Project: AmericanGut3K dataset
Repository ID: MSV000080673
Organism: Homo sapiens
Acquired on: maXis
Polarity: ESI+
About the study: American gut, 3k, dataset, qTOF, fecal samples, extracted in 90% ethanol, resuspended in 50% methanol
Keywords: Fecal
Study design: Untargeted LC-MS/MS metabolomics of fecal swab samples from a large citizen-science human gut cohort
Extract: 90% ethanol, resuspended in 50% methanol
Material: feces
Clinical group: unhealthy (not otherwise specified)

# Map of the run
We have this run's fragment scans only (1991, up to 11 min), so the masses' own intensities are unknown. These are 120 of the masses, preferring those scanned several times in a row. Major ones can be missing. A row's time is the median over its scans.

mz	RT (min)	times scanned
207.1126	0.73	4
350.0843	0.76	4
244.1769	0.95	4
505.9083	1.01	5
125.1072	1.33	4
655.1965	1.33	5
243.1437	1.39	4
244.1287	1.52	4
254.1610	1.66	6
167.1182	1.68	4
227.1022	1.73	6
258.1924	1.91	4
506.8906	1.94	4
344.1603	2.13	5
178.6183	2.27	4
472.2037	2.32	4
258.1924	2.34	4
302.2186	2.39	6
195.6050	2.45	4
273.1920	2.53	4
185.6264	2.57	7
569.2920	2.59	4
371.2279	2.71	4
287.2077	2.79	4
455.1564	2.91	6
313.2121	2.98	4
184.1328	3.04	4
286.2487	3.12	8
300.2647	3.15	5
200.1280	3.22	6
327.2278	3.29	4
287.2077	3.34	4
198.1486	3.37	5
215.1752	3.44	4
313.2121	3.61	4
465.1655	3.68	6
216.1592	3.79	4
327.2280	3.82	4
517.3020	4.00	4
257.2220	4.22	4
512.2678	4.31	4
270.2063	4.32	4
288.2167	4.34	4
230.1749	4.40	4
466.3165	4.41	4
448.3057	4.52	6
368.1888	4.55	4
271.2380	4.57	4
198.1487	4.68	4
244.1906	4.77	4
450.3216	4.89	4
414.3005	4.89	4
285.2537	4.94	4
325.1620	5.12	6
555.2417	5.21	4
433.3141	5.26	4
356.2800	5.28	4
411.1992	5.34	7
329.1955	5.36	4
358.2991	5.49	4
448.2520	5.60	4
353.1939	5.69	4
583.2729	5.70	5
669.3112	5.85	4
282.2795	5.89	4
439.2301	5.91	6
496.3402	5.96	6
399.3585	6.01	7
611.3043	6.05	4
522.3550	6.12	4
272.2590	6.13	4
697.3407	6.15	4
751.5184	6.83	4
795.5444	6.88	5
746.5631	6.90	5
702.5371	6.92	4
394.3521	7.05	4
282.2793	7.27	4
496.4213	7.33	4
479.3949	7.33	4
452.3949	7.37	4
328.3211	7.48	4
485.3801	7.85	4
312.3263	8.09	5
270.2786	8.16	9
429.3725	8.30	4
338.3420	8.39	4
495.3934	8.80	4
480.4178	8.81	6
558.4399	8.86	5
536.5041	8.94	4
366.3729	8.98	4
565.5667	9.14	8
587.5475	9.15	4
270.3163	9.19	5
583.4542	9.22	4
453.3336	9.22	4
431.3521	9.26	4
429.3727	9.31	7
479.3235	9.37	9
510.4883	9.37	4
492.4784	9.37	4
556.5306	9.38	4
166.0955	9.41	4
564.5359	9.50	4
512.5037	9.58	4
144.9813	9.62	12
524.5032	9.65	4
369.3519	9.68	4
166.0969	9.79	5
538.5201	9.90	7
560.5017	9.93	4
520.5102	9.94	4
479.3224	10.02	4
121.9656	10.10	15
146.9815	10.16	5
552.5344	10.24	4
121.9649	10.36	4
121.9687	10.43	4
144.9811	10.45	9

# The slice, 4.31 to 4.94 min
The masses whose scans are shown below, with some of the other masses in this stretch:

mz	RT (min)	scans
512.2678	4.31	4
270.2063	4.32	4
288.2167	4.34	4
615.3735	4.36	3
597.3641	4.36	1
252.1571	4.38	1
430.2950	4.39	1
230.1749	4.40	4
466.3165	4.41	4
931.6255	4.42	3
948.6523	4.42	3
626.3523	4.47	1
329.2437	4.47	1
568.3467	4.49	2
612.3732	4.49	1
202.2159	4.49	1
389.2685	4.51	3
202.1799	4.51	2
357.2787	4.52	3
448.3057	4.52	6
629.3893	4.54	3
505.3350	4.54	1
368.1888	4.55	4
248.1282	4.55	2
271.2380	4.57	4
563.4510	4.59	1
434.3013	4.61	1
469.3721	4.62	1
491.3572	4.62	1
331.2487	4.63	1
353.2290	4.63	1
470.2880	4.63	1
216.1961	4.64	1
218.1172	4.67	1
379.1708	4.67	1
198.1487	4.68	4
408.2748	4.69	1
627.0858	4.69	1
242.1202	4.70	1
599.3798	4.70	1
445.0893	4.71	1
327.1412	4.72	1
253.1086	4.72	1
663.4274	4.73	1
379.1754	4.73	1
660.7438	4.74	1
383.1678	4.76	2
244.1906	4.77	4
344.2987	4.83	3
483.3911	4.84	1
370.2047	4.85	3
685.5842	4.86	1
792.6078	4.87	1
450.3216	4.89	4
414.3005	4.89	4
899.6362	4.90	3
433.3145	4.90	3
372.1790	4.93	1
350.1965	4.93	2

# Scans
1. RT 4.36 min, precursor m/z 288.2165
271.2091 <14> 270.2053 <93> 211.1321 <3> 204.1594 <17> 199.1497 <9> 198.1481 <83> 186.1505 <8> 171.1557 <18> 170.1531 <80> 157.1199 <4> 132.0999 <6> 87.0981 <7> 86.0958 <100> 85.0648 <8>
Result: The ion is C15H30NO4+. Estimated probability 1.00.
Assigned peaks:
270.2053 = C15H28NO3+
204.1594 = C10H22NO3+
198.1481 = C11H20NO2+
170.1531 = C10H20NO+
86.0958 = C5H12N+
85.0648 = C5H9O+

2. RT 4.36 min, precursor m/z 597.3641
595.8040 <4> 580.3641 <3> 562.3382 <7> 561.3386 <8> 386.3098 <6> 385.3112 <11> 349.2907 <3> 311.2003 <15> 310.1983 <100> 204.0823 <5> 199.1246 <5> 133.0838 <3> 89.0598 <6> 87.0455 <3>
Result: The ion is C32H53O10+. A better scan would help confirm this. Estimated probability 0.96.
Assigned peaks:
561.3386 = C32H49O8+
89.0598 = C4H9O2+

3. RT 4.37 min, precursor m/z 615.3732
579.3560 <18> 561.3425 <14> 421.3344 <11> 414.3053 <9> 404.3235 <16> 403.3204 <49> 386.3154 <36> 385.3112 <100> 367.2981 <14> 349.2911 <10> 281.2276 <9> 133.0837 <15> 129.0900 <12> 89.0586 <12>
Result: Best ion formula, uncertain: C32H55O11+.

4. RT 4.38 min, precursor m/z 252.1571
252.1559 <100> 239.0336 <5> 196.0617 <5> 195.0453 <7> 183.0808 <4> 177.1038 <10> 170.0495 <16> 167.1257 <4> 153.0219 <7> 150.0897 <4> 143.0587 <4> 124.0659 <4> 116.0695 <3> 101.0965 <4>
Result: The ion is C12H23NNaO3+. This ion alone may not settle the call.

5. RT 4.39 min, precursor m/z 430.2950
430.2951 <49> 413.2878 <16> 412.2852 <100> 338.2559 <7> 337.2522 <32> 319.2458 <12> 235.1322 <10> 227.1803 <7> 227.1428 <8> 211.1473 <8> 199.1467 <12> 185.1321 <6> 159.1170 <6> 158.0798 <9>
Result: The ion is C26H40NO4+. Estimated probability 1.00. Class: Steroids and steroid derivatives.
Assigned peaks:
430.2951 = C26H40NO4+ precursor
412.2852 = C26H38NO3+
337.2522 = C24H33O+
235.1322 = C14H19O3+
227.1428 = C16H19O+
211.1473 = C16H19+
199.1467 = C15H19+
185.1321 = C14H17+
159.1170 = C12H15+
158.0798 = C7H12NO3+

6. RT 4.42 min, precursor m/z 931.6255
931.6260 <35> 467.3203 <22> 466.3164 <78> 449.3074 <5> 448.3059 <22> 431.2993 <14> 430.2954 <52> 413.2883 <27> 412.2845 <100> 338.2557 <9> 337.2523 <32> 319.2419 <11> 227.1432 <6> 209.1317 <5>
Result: The ion is C52H87N2O12+. Estimated probability 1.00.
Assigned peaks:
931.6260 = C52H87N2O12+ precursor
466.3164 = C26H44NO6+
448.3059 = C26H42NO5+
430.2954 = C26H40NO4+
412.2845 = C26H38NO3+
337.2523 = C24H33O+
319.2419 = C24H31+
227.1432 = C16H19O+
209.1317 = C16H17+

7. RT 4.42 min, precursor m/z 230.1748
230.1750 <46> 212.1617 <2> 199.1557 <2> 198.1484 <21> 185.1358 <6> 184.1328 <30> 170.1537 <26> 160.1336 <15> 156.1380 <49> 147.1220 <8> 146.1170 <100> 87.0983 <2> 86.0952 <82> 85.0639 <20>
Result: C12H24NO3+; most likely C12H23NO3 as [M+H]+. No structure assigned. Estimated probability 0.96.
Assigned peaks:
230.1750 = C12H24NO3+ precursor
198.1484 = C11H20NO2+
184.1328 = C10H18NO2+
170.1537 = C10H20NO+
160.1336 = C8H18NO2+
156.1380 = C9H18NO+
146.1170 = C7H16NO2+
86.0952 = C5H12N+
85.0639 = C5H9O+

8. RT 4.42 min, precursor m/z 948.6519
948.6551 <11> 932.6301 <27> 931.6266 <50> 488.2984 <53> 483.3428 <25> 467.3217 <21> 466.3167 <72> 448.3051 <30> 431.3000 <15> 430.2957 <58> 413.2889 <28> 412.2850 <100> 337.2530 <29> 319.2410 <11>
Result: [2M+NH4]+ of C26H43NO6; probably glycocholic acid, CC(CCC(=O)NCC(=O)O)C1CCC2C3C(O)CC4CC(O)CCC4(C)C3CC(O)C12C or a near isomer. Estimated probability 0.82. Class: Steroids and steroid derivatives. This ion alone may not settle the call.
Assigned peaks:
948.6551 = C52H90N3O12+ precursor
932.6301 = C52H88N2O12+•
931.6266 = C52H87N2O12+
488.2984 = C28H42NO6+
466.3167 = C26H44NO6+
448.3051 = C26H42NO5+
430.2957 = C26H40NO4+
412.2850 = C26H38NO3+
337.2530 = C24H33O+
319.2410 = C24H31+

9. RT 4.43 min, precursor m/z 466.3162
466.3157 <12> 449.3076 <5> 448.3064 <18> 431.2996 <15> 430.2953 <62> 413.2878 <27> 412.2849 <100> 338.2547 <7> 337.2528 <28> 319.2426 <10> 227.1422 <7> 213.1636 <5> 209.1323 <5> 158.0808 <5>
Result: Comes out with scan 8, and together they fit one molecule, C26H43NO6, as [2M+NH4]+ there and [M+H]+ here. glycocholic acid, C26H43NO6, [M+H]+, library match (level 2). SMILES CC(CCC(=O)NCC(=O)O)C1CCC2C3C(O)CC4CC(O)CCC4(C)C3CC(O)C12C No standard was run, so an isomer is possible.
Assigned peaks:
466.3157 = C26H44NO6+ precursor
448.3064 = C26H42NO5+
430.2953 = C26H40NO4+
412.2849 = C26H38NO3+
337.2528 = C24H33O+
319.2426 = C24H31+
227.1422 = C16H19O+
213.1636 = C16H21+
209.1323 = C16H17+
158.0808 = C7H12NO3+

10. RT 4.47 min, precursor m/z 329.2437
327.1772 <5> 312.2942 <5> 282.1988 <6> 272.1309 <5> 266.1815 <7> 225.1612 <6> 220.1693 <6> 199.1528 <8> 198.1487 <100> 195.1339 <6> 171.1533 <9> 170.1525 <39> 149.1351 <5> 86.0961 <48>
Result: C17H33N2O4+; most likely C17H32N2O4 as [M+H]+. No structure assigned. Estimated probability 0.81.
Assigned peaks:
220.1693 = C14H22NO+
198.1487 = C11H20NO2+
195.1339 = C7H19N2O4+
170.1525 = C10H20NO+
86.0961 = C5H12N+

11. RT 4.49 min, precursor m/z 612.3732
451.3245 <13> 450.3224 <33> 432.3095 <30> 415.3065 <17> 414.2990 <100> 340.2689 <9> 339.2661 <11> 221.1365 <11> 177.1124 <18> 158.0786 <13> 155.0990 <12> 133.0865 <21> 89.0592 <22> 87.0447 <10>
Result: C32H54NO10+; most likely C32H53NO10 as [M+H]+. No structure assigned. Estimated probability 0.83.
Candidates for C32H53NO10 [M+H]+, with the chance of each:
CC(CCC(=O)NCC(=O)O)C1CCC2C3CCC4CC(OC5OC(CO)C(O)C(O)C5O)CCC4(C)C3CC(O)C12C, p=0.22
CC(CCC(=O)NCC(=O)O)C1CCC2C3C(O)CC4CC(OC5OC(CO)C(O)C(O)C5O)CCC4(C)C3CCC12C (in silico), p=0.08
other, p=0.70
Assigned peaks:
450.3224 = C26H44NO5+
432.3095 = C26H42NO4+
415.3065 = C26H41NO3+•
414.2990 = C26H40NO3+
339.2661 = C24H35O+
221.1365 = C10H21O5+
177.1124 = C8H17O4+
133.0865 = C6H13O3+
89.0592 = C4H9O2+
87.0447 = C4H7O2+

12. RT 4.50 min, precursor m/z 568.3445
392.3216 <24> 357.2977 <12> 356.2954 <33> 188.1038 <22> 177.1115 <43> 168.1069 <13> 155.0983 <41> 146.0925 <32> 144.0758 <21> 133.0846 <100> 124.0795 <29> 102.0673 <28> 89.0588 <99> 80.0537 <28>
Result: Best ion formula, uncertain: C30H50NO9+. A better scan would help confirm this. Estimated probability 0.78.
Assigned peaks:
356.2954 = C24H38NO+
177.1115 = C8H17O4+
133.0846 = C6H13O3+
89.0588 = C4H9O2+

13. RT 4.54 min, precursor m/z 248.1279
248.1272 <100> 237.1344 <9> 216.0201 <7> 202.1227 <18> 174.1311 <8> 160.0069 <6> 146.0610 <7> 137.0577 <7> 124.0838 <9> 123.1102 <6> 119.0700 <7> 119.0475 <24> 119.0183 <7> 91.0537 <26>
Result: C14H18NO3+; most likely C14H17NO3 as [M+H]+. No structure assigned.

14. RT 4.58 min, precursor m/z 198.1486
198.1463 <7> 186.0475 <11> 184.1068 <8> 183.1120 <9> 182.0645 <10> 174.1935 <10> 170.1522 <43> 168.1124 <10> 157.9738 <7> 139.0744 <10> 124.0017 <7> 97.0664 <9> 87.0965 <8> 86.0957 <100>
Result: The ion is C11H20NO2+. This ion alone may not settle the call. Estimated probability 0.92.
Assigned peaks:
198.1463 = C11H20NO2+ precursor
139.0744 = C8H11O2+
86.0957 = C5H12N+

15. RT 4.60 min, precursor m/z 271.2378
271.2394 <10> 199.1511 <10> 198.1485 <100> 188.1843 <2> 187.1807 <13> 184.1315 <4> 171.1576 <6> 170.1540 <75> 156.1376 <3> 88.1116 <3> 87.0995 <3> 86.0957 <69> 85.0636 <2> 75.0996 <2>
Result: C15H31N2O2+; most likely C15H30N2O2 as [M+H]+. No structure assigned. Estimated probability 0.98.
Assigned peaks:
271.2394 = C15H31N2O2+ precursor
198.1485 = C11H20NO2+
187.1807 = C10H23N2O+
170.1540 = C10H20NO+
86.0957 = C5H12N+

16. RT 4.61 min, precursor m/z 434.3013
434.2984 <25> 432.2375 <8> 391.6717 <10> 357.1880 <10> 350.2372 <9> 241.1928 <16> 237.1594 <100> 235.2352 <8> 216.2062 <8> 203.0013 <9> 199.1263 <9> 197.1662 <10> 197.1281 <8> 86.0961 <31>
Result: Best ion formula, uncertain: C24H40N3O4+. Estimated probability 0.55.
Assigned peaks:
434.2984 = C24H40N3O4+ precursor
237.1594 = C13H21N2O2+
216.2062 = C11H26N3O+
197.1281 = C10H17N2O2+
86.0961 = C5H12N+

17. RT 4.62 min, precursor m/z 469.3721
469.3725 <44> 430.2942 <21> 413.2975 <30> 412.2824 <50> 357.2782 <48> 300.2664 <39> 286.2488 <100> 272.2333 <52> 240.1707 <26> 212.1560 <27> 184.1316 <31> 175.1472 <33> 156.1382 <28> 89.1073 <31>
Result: Low-mass fragments fit 156.1382 C9H18NO+, 89.1073 C4H13N2+. No formula scored well. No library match.

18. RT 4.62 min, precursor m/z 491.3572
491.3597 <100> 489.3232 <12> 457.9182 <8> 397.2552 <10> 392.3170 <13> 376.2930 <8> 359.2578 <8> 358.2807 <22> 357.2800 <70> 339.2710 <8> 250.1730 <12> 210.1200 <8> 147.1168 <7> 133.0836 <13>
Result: Low-mass fragments fit 147.1168 C11H15+. No formula scored well. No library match.

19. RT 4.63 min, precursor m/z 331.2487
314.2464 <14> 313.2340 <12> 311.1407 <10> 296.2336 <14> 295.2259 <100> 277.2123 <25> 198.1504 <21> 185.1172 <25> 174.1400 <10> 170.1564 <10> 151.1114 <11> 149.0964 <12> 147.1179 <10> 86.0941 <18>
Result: Best ion formula, uncertain: C18H35O5+. Estimated probability 0.59.
Assigned peaks:
295.2259 = C18H31O3+
185.1172 = C10H17O3+
151.1114 = C10H15O+
149.0964 = C10H13O+

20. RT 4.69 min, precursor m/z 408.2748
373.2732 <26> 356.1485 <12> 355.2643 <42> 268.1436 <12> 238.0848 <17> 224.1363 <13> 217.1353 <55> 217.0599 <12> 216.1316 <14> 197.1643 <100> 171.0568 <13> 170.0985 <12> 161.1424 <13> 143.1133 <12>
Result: No formula scored well. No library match.

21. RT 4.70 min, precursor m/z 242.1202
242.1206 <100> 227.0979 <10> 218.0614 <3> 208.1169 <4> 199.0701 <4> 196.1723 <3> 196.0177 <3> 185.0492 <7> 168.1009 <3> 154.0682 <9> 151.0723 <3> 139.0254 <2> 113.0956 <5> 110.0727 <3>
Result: Ranked ion formulas (unconfirmed): C12H20NO2S+, score 0.33. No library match.

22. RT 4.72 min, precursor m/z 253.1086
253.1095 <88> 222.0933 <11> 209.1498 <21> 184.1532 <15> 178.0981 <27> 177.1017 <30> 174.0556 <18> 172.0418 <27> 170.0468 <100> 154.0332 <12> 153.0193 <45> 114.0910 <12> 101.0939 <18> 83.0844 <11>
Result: Low-mass fragments fit 114.0910 C6H12NO+, 83.0844 C6H11+. No formula scored well. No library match.

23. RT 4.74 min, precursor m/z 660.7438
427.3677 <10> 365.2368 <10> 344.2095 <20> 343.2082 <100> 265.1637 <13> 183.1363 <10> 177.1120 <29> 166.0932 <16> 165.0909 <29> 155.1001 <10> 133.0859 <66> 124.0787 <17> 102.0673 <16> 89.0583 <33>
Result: Low-mass fragments fit 133.0859 C6H13O3+. Often a marker: 133.0859 (polyethylene glycol unit); isomers are possible. No formula scored well. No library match.

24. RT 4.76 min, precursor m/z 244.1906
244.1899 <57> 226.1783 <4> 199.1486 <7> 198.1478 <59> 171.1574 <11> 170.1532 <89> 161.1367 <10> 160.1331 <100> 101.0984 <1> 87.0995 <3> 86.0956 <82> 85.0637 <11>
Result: C13H26NO3+; most likely C13H25NO3 as [M+H]+. No structure assigned. Estimated probability 0.99. Class: Carboxylic acids and derivatives.
Candidates for C13H25NO3 [M+H]+, with the chance of each:
ethyl (2S)-4-methyl-2-(pentanoylamino)pentanoate, CCCCC(=O)NC(CC(C)C)C(=O)OCC, p=0.10
ethyl 4-methyl-2-(3-methylbutanoylamino)pentanoate, CCOC(=O)C(CC(C)C)NC(=O)CC(C)C, p=0.05
other, p=0.85
Assigned peaks:
244.1899 = C13H26NO3+ precursor
226.1783 = C13H24NO2+
198.1478 = C11H20NO2+
170.1532 = C10H20NO+
160.1331 = C8H18NO2+
86.0956 = C5H12N+
85.0637 = C5H9O+

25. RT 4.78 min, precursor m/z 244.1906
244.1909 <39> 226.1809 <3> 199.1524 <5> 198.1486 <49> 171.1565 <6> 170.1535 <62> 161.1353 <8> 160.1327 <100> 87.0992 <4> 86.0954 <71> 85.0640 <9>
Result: C13H26NO3+; most likely C13H25NO3 as [M+H]+. No structure assigned. Estimated probability 0.99. Class: Carboxylic acids and derivatives.
Candidates for C13H25NO3 [M+H]+, with the chance of each:
ethyl (2S)-4-methyl-2-(pentanoylamino)pentanoate, CCCCC(=O)NC(CC(C)C)C(=O)OCC, p=0.10
ethyl 4-methyl-2-(3-methylbutanoylamino)pentanoate, CCOC(=O)C(CC(C)C)NC(=O)CC(C)C, p=0.05
other, p=0.85
Assigned peaks:
244.1909 = C13H26NO3+ precursor
198.1486 = C11H20NO2+
170.1535 = C10H20NO+
160.1327 = C8H18NO2+
86.0954 = C5H12N+
85.0640 = C5H9O+

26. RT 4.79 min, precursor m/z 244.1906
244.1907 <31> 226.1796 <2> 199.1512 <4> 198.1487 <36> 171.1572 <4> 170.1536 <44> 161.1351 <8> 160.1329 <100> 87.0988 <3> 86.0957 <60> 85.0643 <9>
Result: C13H26NO3+; most likely C13H25NO3 as [M+H]+. No structure assigned. Estimated probability 0.99.
Candidates for C13H25NO3 [M+H]+, with the chance of each:
ethyl (2S)-4-methyl-2-(pentanoylamino)pentanoate, CCCCC(=O)NC(CC(C)C)C(=O)OCC, p=0.10
ethyl 4-methyl-2-(3-methylbutanoylamino)pentanoate, CCOC(=O)C(CC(C)C)NC(=O)CC(C)C, p=0.05
other, p=0.85
Assigned peaks:
244.1907 = C13H26NO3+ precursor
198.1487 = C11H20NO2+
170.1536 = C10H20NO+
160.1329 = C8H18NO2+
86.0957 = C5H12N+
85.0643 = C5H9O+

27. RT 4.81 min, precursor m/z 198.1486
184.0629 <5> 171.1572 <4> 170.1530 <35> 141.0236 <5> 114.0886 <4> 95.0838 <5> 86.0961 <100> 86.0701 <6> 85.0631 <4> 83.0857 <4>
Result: The ion is C11H20NO2+. Estimated probability 0.98.
Assigned peaks:
170.1530 = C10H20NO+
86.0961 = C5H12N+
83.0857 = C6H11+

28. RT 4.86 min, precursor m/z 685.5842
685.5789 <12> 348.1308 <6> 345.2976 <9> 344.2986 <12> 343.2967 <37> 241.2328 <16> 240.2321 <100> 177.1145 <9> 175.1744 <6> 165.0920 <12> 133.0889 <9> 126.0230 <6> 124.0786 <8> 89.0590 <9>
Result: The ion is C38H77N4O6+. A better scan would help confirm this. Estimated probability 0.95.
Assigned peaks:
685.5789 = C38H77N4O6+ precursor
240.2321 = C15H30NO+

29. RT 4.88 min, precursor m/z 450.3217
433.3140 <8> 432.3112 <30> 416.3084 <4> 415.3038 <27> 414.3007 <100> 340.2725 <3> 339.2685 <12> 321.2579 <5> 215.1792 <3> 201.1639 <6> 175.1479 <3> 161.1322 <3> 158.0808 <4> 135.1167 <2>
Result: Level 2: Glycoursodeoxycholic acid | C26H43NO5 | [M+H]+ | CC(CCC(=O)NCC(=O)O)C1CCC2C3C(O)CC4CC(O)CCC4(C)C3CCC12C.
Assigned peaks:
432.3112 = C26H42NO4+
414.3007 = C26H40NO3+
339.2685 = C24H35O+
321.2579 = C24H33+
215.1792 = C16H23+
201.1639 = C15H21+
175.1479 = C13H19+
161.1322 = C12H17+
158.0808 = C7H12NO3+
135.1167 = C10H15+

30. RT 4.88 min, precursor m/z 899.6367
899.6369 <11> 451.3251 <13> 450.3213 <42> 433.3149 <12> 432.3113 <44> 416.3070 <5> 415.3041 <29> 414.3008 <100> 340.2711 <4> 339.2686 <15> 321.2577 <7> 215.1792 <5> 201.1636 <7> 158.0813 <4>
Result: Appears at about the same time as scan 29, and together they fit one molecule, C26H43NO5, as [M+H]+ there and [2M+H]+ here. So this ion is probably C52H87N2O10+.
Assigned peaks:
899.6369 = C52H87N2O10+ precursor
450.3213 = C26H44NO5+
432.3113 = C26H42NO4+
414.3008 = C26H40NO3+
339.2686 = C24H35O+
321.2577 = C24H33+
215.1792 = C16H23+
201.1636 = C15H21+

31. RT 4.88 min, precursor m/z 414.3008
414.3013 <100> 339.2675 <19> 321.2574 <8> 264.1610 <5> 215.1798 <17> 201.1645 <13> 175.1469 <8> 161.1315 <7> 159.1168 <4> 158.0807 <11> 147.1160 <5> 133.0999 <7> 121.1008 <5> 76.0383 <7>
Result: Appears at about the same time as scan 29, and together they fit one molecule, C26H43NO5, as [M+H]+ there and [M+H-2H2O]+ here. So this ion is probably C26H40NO3+.
Assigned peaks:
414.3013 = C26H40NO3+ precursor
339.2675 = C24H35O+
321.2574 = C24H33+
215.1798 = C16H23+
175.1469 = C13H19+
161.1315 = C12H17+
159.1168 = C12H15+
158.0807 = C7H12NO3+
147.1160 = C11H15+
133.0999 = C10H13+
121.1008 = C9H13+
76.0383 = C2H6NO2+

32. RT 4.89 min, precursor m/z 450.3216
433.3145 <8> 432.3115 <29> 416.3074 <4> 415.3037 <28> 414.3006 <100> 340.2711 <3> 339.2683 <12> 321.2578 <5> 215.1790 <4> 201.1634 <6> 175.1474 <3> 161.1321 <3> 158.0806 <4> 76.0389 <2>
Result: Putatively Glycoursodeoxycholic acid (C26H43NO5, [M+H]+): CC(CCC(=O)NCC(=O)O)C1CCC2C3C(O)CC4CC(O)CCC4(C)C3CCC12C.
Assigned peaks:
432.3115 = C26H42NO4+
414.3006 = C26H40NO3+
339.2683 = C24H35O+
321.2578 = C24H33+
215.1790 = C16H23+
201.1634 = C15H21+
175.1474 = C13H19+
161.1321 = C12H17+
158.0806 = C7H12NO3+

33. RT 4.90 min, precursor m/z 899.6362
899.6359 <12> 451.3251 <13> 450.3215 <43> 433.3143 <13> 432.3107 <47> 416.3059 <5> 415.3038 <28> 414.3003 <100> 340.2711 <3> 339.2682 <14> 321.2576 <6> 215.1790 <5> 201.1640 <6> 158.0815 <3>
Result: Elutes with scan 29, and together they fit one molecule, C26H43NO5, as [M+H]+ there and [2M+H]+ here. That would make the ion C52H87N2O10+.
Assigned peaks:
899.6359 = C52H87N2O10+ precursor
450.3215 = C26H44NO5+
432.3107 = C26H42NO4+
414.3003 = C26H40NO3+
339.2682 = C24H35O+
321.2576 = C24H33+
215.1790 = C16H23+
201.1640 = C15H21+

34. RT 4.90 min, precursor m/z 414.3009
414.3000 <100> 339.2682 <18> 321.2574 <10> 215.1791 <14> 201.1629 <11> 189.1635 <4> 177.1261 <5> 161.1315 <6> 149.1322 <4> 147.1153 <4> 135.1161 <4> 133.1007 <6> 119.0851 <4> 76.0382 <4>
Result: Elutes with scan 29, and together they fit one molecule, C26H43NO5, as [M+H]+ there and [M+H-2H2O]+ here. So this ion is probably C26H40NO3+.
Assigned peaks:
414.3000 = C26H40NO3+ precursor
339.2682 = C24H35O+
321.2574 = C24H33+
215.1791 = C16H23+
201.1629 = C15H21+
189.1635 = C14H21+
177.1261 = C12H17O+
161.1315 = C12H17+
149.1322 = C11H17+
135.1161 = C10H15+
133.1007 = C10H13+
119.0851 = C9H11+
76.0382 = C2H6NO2+

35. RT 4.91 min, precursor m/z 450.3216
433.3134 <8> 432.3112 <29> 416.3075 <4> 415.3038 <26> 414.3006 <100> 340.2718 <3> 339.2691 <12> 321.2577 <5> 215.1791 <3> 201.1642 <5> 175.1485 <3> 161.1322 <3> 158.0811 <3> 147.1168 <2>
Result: [M+H]+ of Glycoursodeoxycholic acid (C26H43NO5); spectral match. CC(CCC(=O)NCC(=O)O)C1CCC2C3C(O)CC4CC(O)CCC4(C)C3CCC12C Could also be Glycohyodeoxycholic acid (CC(CCC(=O)NCC(=O)O)C1CCC2C3CC(O)C4CC(O)CCC4(C)C3CCC12C).
Assigned peaks:
432.3112 = C26H42NO4+
414.3006 = C26H40NO3+
321.2577 = C24H33+
215.1791 = C16H23+
201.1642 = C15H21+
175.1485 = C13H19+
161.1322 = C12H17+
158.0811 = C7H12NO3+
147.1168 = C11H15+

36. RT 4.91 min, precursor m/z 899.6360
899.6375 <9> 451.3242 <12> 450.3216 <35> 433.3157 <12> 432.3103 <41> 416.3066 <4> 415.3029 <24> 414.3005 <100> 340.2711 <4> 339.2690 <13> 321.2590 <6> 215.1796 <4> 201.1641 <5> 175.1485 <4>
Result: Appears at about the same time as scan 29, and the two masses fit one molecule, C26H43NO5, as [M+H]+ there and [2M+H]+ here. So this ion is probably C52H87N2O10+.
Assigned peaks:
899.6375 = C52H87N2O10+ precursor
450.3216 = C26H44NO5+
432.3103 = C26H42NO4+
414.3005 = C26H40NO3+
339.2690 = C24H35O+
201.1641 = C15H21+

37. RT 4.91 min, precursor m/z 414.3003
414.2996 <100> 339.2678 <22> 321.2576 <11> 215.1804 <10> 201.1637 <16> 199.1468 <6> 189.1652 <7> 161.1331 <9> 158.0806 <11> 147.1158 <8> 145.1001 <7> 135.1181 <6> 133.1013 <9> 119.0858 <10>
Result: Comes out with scan 29, and the two masses fit one molecule, C26H43NO5, as [M+H]+ there and [M+H-2H2O]+ here. So this ion is probably C26H40NO3+.
Assigned peaks:
414.2996 = C26H40NO3+ precursor
339.2678 = C24H35O+
321.2576 = C24H33+
201.1637 = C15H21+
199.1468 = C15H19+
158.0806 = C7H12NO3+
147.1158 = C11H15+
145.1001 = C11H13+
133.1013 = C10H13+
119.0858 = C9H11+

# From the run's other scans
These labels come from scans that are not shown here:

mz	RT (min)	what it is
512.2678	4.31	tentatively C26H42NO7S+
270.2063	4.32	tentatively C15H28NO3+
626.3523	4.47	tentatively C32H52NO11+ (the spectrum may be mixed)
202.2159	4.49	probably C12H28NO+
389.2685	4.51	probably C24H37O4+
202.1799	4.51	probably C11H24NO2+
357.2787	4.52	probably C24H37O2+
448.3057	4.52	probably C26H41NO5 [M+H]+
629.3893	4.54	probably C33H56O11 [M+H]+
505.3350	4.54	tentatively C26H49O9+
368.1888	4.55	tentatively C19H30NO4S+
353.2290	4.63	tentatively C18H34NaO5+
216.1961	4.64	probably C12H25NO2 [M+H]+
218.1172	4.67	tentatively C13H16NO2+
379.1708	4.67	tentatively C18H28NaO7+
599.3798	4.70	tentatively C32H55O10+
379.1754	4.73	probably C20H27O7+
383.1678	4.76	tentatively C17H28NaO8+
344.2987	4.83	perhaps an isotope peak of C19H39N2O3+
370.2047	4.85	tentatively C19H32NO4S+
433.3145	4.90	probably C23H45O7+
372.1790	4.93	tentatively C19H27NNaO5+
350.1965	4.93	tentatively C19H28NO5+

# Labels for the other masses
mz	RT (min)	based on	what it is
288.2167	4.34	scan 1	C15H30NO4+
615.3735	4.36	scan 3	tentatively C32H55O11+
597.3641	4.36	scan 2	probably C32H53O10+
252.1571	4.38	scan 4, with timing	probably [M+Na]+ of the molecule that gives 230.1749 (C12H23NO3)
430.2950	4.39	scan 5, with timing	probably [M+H-2H2O]+ of the molecule that gives 466.3165 (putatively glycocholic acid)
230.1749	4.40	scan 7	probably C12H23NO3 [M+H]+
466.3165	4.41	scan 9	putatively glycocholic acid, C26H43NO6 [M+H]+
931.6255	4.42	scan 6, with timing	probably [2M+H]+ of the molecule that gives 466.3165 (putatively glycocholic acid)
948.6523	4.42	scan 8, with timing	probably [2M+NH4]+ of the molecule that gives 466.3165 (putatively glycocholic acid)
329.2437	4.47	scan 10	probably C17H32N2O4 [M+H]+
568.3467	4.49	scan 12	tentatively C30H50NO9+
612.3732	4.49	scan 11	probably C32H53NO10 [M+H]+
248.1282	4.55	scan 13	probably C14H17NO3 [M+H]+
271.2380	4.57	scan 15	probably C15H30N2O2 [M+H]+
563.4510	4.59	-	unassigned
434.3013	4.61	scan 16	tentatively C24H40N3O4+
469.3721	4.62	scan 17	unassigned
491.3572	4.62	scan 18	unassigned
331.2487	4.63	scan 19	tentatively C18H35O5+
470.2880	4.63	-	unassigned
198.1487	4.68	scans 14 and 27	probably C11H20NO2+
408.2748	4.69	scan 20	unassigned
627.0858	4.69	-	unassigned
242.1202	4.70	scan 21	unassigned
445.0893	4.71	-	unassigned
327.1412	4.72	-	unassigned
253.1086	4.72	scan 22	unassigned
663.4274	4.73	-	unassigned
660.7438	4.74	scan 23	unassigned
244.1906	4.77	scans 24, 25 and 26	probably C13H25NO3 [M+H]+
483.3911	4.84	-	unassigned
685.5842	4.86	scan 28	probably C38H77N4O6+
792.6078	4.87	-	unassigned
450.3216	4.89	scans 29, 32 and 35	putatively Glycoursodeoxycholic acid, C26H43NO5 [M+H]+
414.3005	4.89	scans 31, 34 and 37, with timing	probably [M+H-2H2O]+ of the molecule that gives 450.3216 (putatively Glycoursodeoxycholic acid)
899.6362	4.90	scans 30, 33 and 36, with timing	probably [2M+H]+ of the molecule that gives 450.3216 (putatively Glycoursodeoxycholic acid)

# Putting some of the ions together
- At 4.40 min, 2 masses probably come from one molecule, C12H23NO3: 230.1749 [M+H]+ and 252.1571 [M+Na]+.
- At 4.41 min, 4 masses probably come from one molecule, putatively glycocholic acid (C26H43NO6): 466.3165 [M+H]+, 430.2950 [M+H-2H2O]+, 931.6255 [2M+H]+ and 948.6523 [2M+NH4]+.
- At 4.89 min, 3 masses probably come from one molecule, putatively Glycoursodeoxycholic acid (C26H43NO5): 450.3216 [M+H]+, 414.3005 [M+H-2H2O]+ and 899.6362 [2M+H]+.